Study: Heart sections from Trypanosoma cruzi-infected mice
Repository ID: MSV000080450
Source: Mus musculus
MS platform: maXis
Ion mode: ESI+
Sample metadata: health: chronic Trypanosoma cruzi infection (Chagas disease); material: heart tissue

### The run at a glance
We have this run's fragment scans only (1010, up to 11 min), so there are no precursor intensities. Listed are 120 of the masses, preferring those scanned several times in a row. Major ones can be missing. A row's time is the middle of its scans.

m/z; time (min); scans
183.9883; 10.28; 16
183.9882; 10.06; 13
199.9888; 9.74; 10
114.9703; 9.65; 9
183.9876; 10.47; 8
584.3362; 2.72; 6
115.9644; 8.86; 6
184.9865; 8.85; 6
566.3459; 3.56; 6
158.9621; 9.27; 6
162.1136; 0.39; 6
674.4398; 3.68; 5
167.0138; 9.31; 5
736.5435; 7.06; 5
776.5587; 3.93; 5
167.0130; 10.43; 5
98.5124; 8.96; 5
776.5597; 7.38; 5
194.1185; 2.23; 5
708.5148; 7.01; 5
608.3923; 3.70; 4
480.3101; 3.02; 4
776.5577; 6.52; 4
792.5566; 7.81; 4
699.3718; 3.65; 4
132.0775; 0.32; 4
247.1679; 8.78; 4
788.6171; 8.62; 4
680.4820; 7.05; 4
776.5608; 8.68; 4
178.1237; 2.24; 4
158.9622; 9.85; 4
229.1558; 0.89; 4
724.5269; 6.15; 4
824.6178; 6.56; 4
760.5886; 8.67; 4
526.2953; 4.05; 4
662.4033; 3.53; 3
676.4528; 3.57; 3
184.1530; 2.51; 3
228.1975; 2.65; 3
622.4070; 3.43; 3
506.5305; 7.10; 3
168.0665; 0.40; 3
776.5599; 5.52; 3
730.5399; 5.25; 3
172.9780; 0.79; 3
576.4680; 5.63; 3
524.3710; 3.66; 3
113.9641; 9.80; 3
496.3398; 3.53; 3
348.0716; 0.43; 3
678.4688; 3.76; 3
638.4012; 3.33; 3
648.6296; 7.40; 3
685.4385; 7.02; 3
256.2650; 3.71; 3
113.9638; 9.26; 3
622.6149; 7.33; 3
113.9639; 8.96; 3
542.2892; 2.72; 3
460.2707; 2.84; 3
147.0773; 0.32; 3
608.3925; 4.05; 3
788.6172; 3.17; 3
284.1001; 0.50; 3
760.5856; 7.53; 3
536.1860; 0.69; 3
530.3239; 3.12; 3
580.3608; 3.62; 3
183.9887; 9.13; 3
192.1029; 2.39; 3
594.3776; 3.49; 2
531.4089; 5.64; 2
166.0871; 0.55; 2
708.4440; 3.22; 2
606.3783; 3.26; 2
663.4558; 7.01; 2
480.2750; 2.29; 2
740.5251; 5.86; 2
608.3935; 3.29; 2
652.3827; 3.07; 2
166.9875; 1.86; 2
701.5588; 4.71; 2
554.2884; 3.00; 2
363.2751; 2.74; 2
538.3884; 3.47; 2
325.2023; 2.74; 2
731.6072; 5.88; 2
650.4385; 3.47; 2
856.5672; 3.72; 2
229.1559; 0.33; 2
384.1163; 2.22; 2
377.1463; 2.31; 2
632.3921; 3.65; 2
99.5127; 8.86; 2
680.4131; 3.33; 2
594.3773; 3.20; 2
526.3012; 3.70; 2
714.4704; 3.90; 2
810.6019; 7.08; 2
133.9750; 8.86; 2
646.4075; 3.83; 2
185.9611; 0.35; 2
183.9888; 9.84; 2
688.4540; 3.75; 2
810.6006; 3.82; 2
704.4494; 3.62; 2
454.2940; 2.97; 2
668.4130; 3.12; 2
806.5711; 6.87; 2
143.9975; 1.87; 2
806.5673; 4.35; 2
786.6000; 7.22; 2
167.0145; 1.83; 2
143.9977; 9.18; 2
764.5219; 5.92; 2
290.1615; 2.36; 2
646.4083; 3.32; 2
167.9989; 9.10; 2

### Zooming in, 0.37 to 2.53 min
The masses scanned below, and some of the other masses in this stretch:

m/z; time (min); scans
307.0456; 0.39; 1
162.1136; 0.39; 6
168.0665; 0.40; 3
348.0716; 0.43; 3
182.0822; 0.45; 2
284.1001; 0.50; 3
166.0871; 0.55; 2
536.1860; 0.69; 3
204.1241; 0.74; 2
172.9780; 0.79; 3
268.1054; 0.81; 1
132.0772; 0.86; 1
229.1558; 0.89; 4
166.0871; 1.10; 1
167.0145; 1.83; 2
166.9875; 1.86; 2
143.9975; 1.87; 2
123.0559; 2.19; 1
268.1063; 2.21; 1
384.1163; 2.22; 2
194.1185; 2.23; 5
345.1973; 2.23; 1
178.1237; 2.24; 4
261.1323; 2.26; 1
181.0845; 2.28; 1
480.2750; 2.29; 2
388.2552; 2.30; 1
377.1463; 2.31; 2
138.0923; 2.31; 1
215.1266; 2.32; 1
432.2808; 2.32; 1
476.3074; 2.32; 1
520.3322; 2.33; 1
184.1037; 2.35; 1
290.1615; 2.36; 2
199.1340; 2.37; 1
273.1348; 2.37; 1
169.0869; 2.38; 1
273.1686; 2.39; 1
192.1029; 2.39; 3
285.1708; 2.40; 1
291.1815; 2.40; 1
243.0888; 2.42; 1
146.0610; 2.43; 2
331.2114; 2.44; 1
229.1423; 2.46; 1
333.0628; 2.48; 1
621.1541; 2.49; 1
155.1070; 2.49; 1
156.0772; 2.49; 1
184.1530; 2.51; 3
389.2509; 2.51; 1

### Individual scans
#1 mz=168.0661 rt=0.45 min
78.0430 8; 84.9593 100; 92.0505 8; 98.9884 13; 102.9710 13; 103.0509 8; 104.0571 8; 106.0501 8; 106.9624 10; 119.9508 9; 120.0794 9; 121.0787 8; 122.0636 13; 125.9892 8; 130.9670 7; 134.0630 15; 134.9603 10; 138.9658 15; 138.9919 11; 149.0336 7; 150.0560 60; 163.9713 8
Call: Ion C8H10NO3+, likely [M+H]+ of C8H9NO3; structure open. Much of the strong signal is not assigned to this ion.

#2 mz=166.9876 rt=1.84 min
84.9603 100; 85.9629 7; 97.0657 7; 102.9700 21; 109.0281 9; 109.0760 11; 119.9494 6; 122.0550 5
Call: Reads as inorganic or metal-containing ion. This scan alone may not settle the call.

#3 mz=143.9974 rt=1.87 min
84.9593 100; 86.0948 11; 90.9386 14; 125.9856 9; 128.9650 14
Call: Likely calcium adduct ion: CaC3H6NO3+. This scan alone may not settle the call.

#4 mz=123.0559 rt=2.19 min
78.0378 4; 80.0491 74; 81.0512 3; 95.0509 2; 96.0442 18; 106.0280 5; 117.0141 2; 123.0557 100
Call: Likely Nicotinamide, NC(=O)c1cccnc1 (C6H6N2O, [M+H]+). Class: Pyridines and derivatives.
Ranked candidates for C6H6N2O [M+H]+:
Nicotinamide, NC(=O)c1cccnc1: 90%
other: 10%
Assigned peaks:
80.0491 C5H6N+ loss of HNCO
96.0442 C5H6NO+ loss of HCN
106.0280 C6H4NO+ loss of NH3
123.0557 precursor

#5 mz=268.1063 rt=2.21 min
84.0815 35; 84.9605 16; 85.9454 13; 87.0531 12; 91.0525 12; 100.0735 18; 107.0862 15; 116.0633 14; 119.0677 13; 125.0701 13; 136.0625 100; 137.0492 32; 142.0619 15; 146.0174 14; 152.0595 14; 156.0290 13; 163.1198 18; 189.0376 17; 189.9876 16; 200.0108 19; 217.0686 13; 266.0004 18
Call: Ion C10H14N5O4+, likely [M+H]+ of C10H13N5O4; structure open. This scan alone may not settle the call.
Ranked candidates for C10H13N5O4 [M+H]+:
Adenosine, Nc1ncnc2c1ncn2C1OC(CO)C(O)C1O: 20%
other: 80%
Assigned peaks:
84.0815 C5H10N+ loss of C5H4N4O4
91.0525 C7H7+ loss of C3H7N5O4
125.0701 C6H9N2O+ loss of C4H5N3O3
136.0625 C5H6N5+ loss of C5H8O4
142.0619 C5H8N3O2+ loss of C5H6N2O2

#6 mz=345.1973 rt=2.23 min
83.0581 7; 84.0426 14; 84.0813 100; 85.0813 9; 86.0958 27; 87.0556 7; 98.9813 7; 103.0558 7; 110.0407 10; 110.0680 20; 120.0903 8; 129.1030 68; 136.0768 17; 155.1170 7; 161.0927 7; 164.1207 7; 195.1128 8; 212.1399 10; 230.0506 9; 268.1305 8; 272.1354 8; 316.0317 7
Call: Fragments with one fitting formula: 87.0556 C3H7N2O+, 86.0958 C5H12N+, 84.0813 C5H10N+. Possible markers: 86.0958 (leucine or isoleucine immonium), 84.0813 (lysine or pipecolate immonium). No confident formula. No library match.

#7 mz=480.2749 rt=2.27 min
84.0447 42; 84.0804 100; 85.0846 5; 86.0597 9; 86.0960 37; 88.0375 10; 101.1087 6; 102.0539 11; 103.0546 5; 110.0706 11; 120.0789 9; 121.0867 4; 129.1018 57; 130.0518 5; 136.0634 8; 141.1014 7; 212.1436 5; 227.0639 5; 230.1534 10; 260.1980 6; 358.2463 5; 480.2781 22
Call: Fragments with one fitting formula: 102.0539 C4H8NO2+, 101.1087 C5H13N2+, 86.0960 C5H12N+, 86.0597 C4H8NO+, 84.0804 C5H10N+. Possible markers: 84.0804 (lysine or pipecolate immonium). No confident formula. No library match.

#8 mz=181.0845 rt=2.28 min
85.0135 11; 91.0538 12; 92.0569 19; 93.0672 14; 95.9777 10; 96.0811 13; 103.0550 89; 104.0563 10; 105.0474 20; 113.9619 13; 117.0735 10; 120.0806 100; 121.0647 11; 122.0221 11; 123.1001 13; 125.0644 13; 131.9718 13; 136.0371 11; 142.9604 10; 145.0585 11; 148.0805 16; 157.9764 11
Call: Neutral losses: C2H4O2 to 121.0647. No confident formula. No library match.

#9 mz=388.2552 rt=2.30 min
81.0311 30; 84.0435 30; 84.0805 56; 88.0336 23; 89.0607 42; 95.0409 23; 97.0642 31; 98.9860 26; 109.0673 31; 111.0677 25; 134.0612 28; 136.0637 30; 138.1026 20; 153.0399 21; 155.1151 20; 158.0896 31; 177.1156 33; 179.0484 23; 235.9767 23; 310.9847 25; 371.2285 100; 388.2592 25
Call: Neutral losses: NH3 to 371.2285. Fragments with one fitting formula: 89.0607 C4H9O2+, 84.0805 C5H10N+. Possible markers: 89.0607 (polyethylene glycol unit), 84.0805 (lysine or pipecolate immonium). No confident formula. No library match.

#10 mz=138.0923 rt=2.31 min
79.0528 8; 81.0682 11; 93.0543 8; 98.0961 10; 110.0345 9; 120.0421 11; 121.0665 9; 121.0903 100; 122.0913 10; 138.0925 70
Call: Ion C8H12NO+, likely [M+H]+ of C8H11NO; structure open.
Assigned peaks:
79.0528 C6H7+ loss of C2H5NO
81.0682 C6H9+ loss of C2H3NO
121.0665 C8H9O+ loss of NH3
138.0925 precursor

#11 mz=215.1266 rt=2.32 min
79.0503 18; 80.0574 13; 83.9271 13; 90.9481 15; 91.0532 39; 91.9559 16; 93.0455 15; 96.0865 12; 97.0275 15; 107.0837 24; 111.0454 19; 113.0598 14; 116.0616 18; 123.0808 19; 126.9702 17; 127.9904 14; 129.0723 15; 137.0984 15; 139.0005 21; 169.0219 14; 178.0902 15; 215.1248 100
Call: No confident formula. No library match.

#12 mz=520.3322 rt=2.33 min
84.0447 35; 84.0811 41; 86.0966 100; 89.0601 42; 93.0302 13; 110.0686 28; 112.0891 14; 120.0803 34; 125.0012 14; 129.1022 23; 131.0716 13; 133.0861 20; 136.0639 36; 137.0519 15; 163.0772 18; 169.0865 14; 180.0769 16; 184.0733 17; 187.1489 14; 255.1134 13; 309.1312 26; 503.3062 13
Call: Ion formula probably C22H50NO12+. This scan alone may not settle the call.
Assigned peaks:
89.0601 C4H9O2+
131.0716 C6H11O3+
133.0861 C6H13O3+
163.0772 C10H11O2+
169.0865 C9H13O3+
187.1489 C14H19+
503.3062 C22H47O12+ loss of NH3

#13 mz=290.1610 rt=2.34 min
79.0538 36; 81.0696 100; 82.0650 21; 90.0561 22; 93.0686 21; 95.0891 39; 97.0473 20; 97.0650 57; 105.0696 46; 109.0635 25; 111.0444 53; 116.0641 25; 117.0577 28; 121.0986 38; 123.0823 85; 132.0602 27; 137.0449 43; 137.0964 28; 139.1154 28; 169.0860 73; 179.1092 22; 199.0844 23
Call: Ion formula probably C13H24NO6+. This scan alone may not settle the call.
Assigned peaks:
79.0538 C6H7+
81.0696 C6H9+
82.0650 C5H8N+
90.0561 C3H8NO2+
93.0686 C7H9+ loss of C6H15NO6
97.0650 C6H9O+ loss of C7H15NO5
105.0696 C8H9+
109.0635 C7H9O+ loss of C6H15NO5
111.0444 C6H7O2+ loss of C7H17NO4
123.0823 C8H11O+ loss of C5H13NO5
137.0449 C4H9O5+ loss of C9H15NO
137.0964 C9H13O+ loss of C4H11NO5
169.0860 C9H13O3+ loss of C4H11NO3

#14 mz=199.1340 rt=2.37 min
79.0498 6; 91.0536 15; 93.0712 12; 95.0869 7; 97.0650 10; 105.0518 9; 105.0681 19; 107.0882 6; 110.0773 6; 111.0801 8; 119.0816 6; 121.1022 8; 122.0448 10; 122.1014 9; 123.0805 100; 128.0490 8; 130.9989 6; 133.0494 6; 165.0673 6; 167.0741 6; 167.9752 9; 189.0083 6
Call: Ion formula probably C11H19O3+.
Ranked candidates for C11H18O3 [M+H]+:
CC1(C)OC2CC3CC(O)CC3C2O1: 14%
C=CC1(C)CC(O)C2OC(C)(C)OC21: 9%
Robinlin, CC1=C(CCO)C(C)(C)CC(O)C1=O: 3%
other: 74%
Assigned peaks:
91.0536 C7H7+
93.0712 C7H9+ loss of C4H10O3
95.0869 C7H11+ loss of C4H8O3
97.0650 C6H9O+ loss of C5H10O2
111.0801 C7H11O+ loss of C4H8O2
121.1022 C9H13+ loss of C2H6O3
123.0805 C8H11O+ loss of C3H8O2

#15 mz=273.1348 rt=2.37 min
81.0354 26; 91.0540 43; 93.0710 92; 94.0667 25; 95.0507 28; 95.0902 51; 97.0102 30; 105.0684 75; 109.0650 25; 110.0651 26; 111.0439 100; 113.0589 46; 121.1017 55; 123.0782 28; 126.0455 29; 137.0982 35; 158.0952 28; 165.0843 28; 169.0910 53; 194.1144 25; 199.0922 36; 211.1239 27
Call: Neutral losses: C6H12O6 to 93.0710. Fragments with one fitting formula: 94.0667 C6H8N+, 93.0710 C7H9+, 81.0354 C5H5O+. No confident formula. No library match.

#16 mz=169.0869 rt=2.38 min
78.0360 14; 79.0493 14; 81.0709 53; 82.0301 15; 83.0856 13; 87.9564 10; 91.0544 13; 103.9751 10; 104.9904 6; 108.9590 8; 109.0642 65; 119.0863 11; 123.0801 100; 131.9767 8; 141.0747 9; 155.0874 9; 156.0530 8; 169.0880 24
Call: Ion C9H13O3+, likely [M+H]+ of C9H12O3; structure open.
Assigned peaks:
81.0709 C6H9+ loss of C3H4O3
83.0856 C6H11+ loss of C3H2O3
91.0544 C7H7+ loss of C2H6O3
109.0642 C7H9O+ loss of C2H4O2
123.0801 C8H11O+ loss of CH2O2
169.0880 precursor

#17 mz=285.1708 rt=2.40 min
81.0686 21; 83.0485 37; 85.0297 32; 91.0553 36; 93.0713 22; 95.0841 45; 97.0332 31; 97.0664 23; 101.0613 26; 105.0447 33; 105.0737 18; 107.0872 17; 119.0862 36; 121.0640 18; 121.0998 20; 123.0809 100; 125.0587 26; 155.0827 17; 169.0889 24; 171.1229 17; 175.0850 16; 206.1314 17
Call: Ion formula probably C15H25O5+.
Assigned peaks:
81.0686 C6H9+
83.0485 C5H7O+
85.0297 C4H5O2+
91.0553 C7H7+ loss of C8H18O5
93.0713 C7H9+ loss of C8H16O5
95.0841 C7H11+ loss of C8H14O5
97.0664 C6H9O+ loss of C9H16O4
101.0613 C5H9O2+ loss of C10H16O3
107.0872 C8H11+ loss of C7H14O5
119.0862 C9H11+ loss of C6H14O5
121.0640 C8H9O+ loss of C7H16O4
121.0998 C9H13+ loss of C6H12O5
123.0809 C8H11O+ loss of C7H14O4
125.0587 C7H9O2+ loss of C8H16O3

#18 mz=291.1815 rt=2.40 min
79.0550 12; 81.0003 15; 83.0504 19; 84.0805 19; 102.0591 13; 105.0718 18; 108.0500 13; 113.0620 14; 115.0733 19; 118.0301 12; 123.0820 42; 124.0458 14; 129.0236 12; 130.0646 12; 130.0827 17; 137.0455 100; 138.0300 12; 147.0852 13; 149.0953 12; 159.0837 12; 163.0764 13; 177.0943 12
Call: Fragments with one fitting formula: 84.0805 C5H10N+, 79.0550 C6H7+. Possible markers: 84.0805 (lysine or pipecolate immonium). No confident formula. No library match.

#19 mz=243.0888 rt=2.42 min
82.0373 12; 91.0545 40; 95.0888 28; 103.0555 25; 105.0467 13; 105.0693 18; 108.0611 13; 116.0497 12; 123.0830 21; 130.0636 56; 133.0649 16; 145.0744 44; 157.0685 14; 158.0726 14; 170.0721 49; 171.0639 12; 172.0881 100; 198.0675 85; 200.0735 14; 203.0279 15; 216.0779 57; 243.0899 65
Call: [M+H]+ of C12H10N4O2; best candidate, uncertain: lumichrome, Cc1cc2nc3[nH]c(=O)[nH]c(=O)c3nc2cc1C.
Ranked candidates for C12H10N4O2 [M+H]+:
lumichrome, Cc1cc2nc3[nH]c(=O)[nH]c(=O)c3nc2cc1C: 56%
6,7-dimethyl-1H-benzo[g]pteridine-2,4-dione, Cc1ccc2nc3[nH]c(=O)[nH]c(=O)c3nc2c1C: 3%
other: 41%
Assigned peaks:
91.0545 C7H7+ loss of C5H4N4O2
103.0555 C8H7+ loss of C4H4N4O2
105.0467 C6H5N2+ loss of C6H6N2O2
105.0693 C8H9+ loss of C4H2N4O2
116.0497 C8H6N+ loss of C4H5N3O2
130.0636 C9H8N+ loss of C3H3N3O2
133.0649 C9H9O+ loss of C3H2N4O
145.0744 C9H9N2+ loss of C3H2N2O2
158.0726 C9H8N3+ loss of C3H3NO2
170.0721 C10H8N3+ loss of C2H3NO2
172.0881 C10H10N3+ loss of C2HNO2
198.0675 C11H8N3O+ loss of CH3NO
216.0779 C11H10N3O2+ loss of HCN
243.0899 precursor

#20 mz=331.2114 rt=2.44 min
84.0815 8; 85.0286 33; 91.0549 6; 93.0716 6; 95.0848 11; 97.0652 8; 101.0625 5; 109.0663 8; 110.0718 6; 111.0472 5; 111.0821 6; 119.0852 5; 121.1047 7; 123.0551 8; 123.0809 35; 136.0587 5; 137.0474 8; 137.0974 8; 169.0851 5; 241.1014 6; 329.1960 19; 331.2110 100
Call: Fragments with one fitting formula: 111.0821 C7H11O+, 93.0716 C7H9+, 84.0815 C5H10N+. Possible markers: 84.0815 (lysine or pipecolate immonium). No confident formula. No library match.

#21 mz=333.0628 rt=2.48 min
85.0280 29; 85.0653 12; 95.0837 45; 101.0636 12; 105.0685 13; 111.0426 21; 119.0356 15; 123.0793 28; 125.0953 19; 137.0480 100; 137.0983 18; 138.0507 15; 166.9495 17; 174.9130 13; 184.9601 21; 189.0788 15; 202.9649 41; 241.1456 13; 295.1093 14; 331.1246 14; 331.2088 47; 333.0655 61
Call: [M+Na]+ of C12H14N4O4S; best candidate, uncertain: Sulfadimethoxine, COc1cc(NS(=O)(=O)c2ccc(N)cc2)nc(OC)n1. Another ion of the same compound would help confirm this.
Assigned peaks:
85.0653 C5H9O+
333.0655 precursor

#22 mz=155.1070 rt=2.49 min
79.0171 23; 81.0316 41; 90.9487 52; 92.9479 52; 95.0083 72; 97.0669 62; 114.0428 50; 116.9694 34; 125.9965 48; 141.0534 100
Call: Composition C9H15O2+; not identified further. This scan alone may not settle the call. Much of the strong signal is not assigned to this ion.

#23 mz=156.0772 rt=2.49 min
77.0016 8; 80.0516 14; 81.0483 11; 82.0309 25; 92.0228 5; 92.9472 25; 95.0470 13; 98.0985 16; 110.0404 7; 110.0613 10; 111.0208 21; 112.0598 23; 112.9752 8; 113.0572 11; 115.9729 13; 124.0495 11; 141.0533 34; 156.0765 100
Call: Composition C6H10N3O2+; not identified further. This scan alone may not settle the call.

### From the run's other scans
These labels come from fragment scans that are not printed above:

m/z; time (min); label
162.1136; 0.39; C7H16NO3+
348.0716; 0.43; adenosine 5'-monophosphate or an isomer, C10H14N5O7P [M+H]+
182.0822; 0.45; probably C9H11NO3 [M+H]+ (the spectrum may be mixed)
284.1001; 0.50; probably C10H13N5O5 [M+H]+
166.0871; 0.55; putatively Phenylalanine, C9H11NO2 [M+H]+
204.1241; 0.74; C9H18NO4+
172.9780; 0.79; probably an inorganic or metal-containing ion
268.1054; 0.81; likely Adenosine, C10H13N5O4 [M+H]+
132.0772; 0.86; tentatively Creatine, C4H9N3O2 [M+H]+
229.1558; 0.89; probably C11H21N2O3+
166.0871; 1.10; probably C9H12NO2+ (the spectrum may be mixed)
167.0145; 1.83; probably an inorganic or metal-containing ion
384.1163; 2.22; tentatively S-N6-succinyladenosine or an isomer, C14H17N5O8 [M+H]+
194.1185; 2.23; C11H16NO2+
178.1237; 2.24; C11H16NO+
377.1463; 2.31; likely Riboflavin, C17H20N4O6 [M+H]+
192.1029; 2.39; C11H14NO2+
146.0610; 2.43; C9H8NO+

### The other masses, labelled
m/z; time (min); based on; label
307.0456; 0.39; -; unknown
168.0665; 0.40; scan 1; probably C8H9NO3 [M+H]+ (the spectrum may be mixed)
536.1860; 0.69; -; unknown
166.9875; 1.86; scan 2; probably an inorganic or metal-containing ion
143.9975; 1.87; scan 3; probably a calcium adduct ion
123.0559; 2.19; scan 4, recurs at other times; likely Nicotinamide, C6H6N2O [M+H]+ (perhaps background, or a peak's tail)
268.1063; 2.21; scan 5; probably C10H13N5O4 [M+H]+
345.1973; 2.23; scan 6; unknown
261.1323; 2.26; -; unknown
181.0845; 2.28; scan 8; unknown
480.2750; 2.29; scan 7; unknown
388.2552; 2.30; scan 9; unknown
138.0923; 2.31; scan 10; probably C8H11NO [M+H]+
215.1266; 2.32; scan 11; unknown
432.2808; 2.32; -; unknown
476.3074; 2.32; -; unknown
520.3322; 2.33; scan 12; tentatively C22H50NO12+
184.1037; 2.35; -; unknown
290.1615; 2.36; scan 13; tentatively C13H24NO6+
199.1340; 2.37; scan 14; tentatively C11H19O3+
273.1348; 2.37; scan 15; unknown
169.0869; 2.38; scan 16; probably C9H12O3 [M+H]+
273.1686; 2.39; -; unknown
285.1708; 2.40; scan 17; tentatively C15H25O5+
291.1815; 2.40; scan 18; unknown
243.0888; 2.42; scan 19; tentatively lumichrome, C12H10N4O2 [M+H]+
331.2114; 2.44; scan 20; unknown
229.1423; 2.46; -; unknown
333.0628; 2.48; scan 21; tentatively Sulfadimethoxine, C12H14N4O4S [M+Na]+, often an added standard
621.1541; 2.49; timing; probably [2M+H]+ of the molecule that gives 333.0628 (tentatively Sulfadimethoxine), often an added standard
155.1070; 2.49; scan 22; probably C9H15O2+ (the spectrum may be mixed)
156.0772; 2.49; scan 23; probably C6H10N3O2+
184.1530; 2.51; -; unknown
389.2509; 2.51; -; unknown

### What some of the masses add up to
- At 2.48 min, 2 masses probably come from one molecule, tentatively Sulfadimethoxine (C12H14N4O4S), often an added standard: 333.0628 [M+Na]+ and 621.1541 [2M+H]+.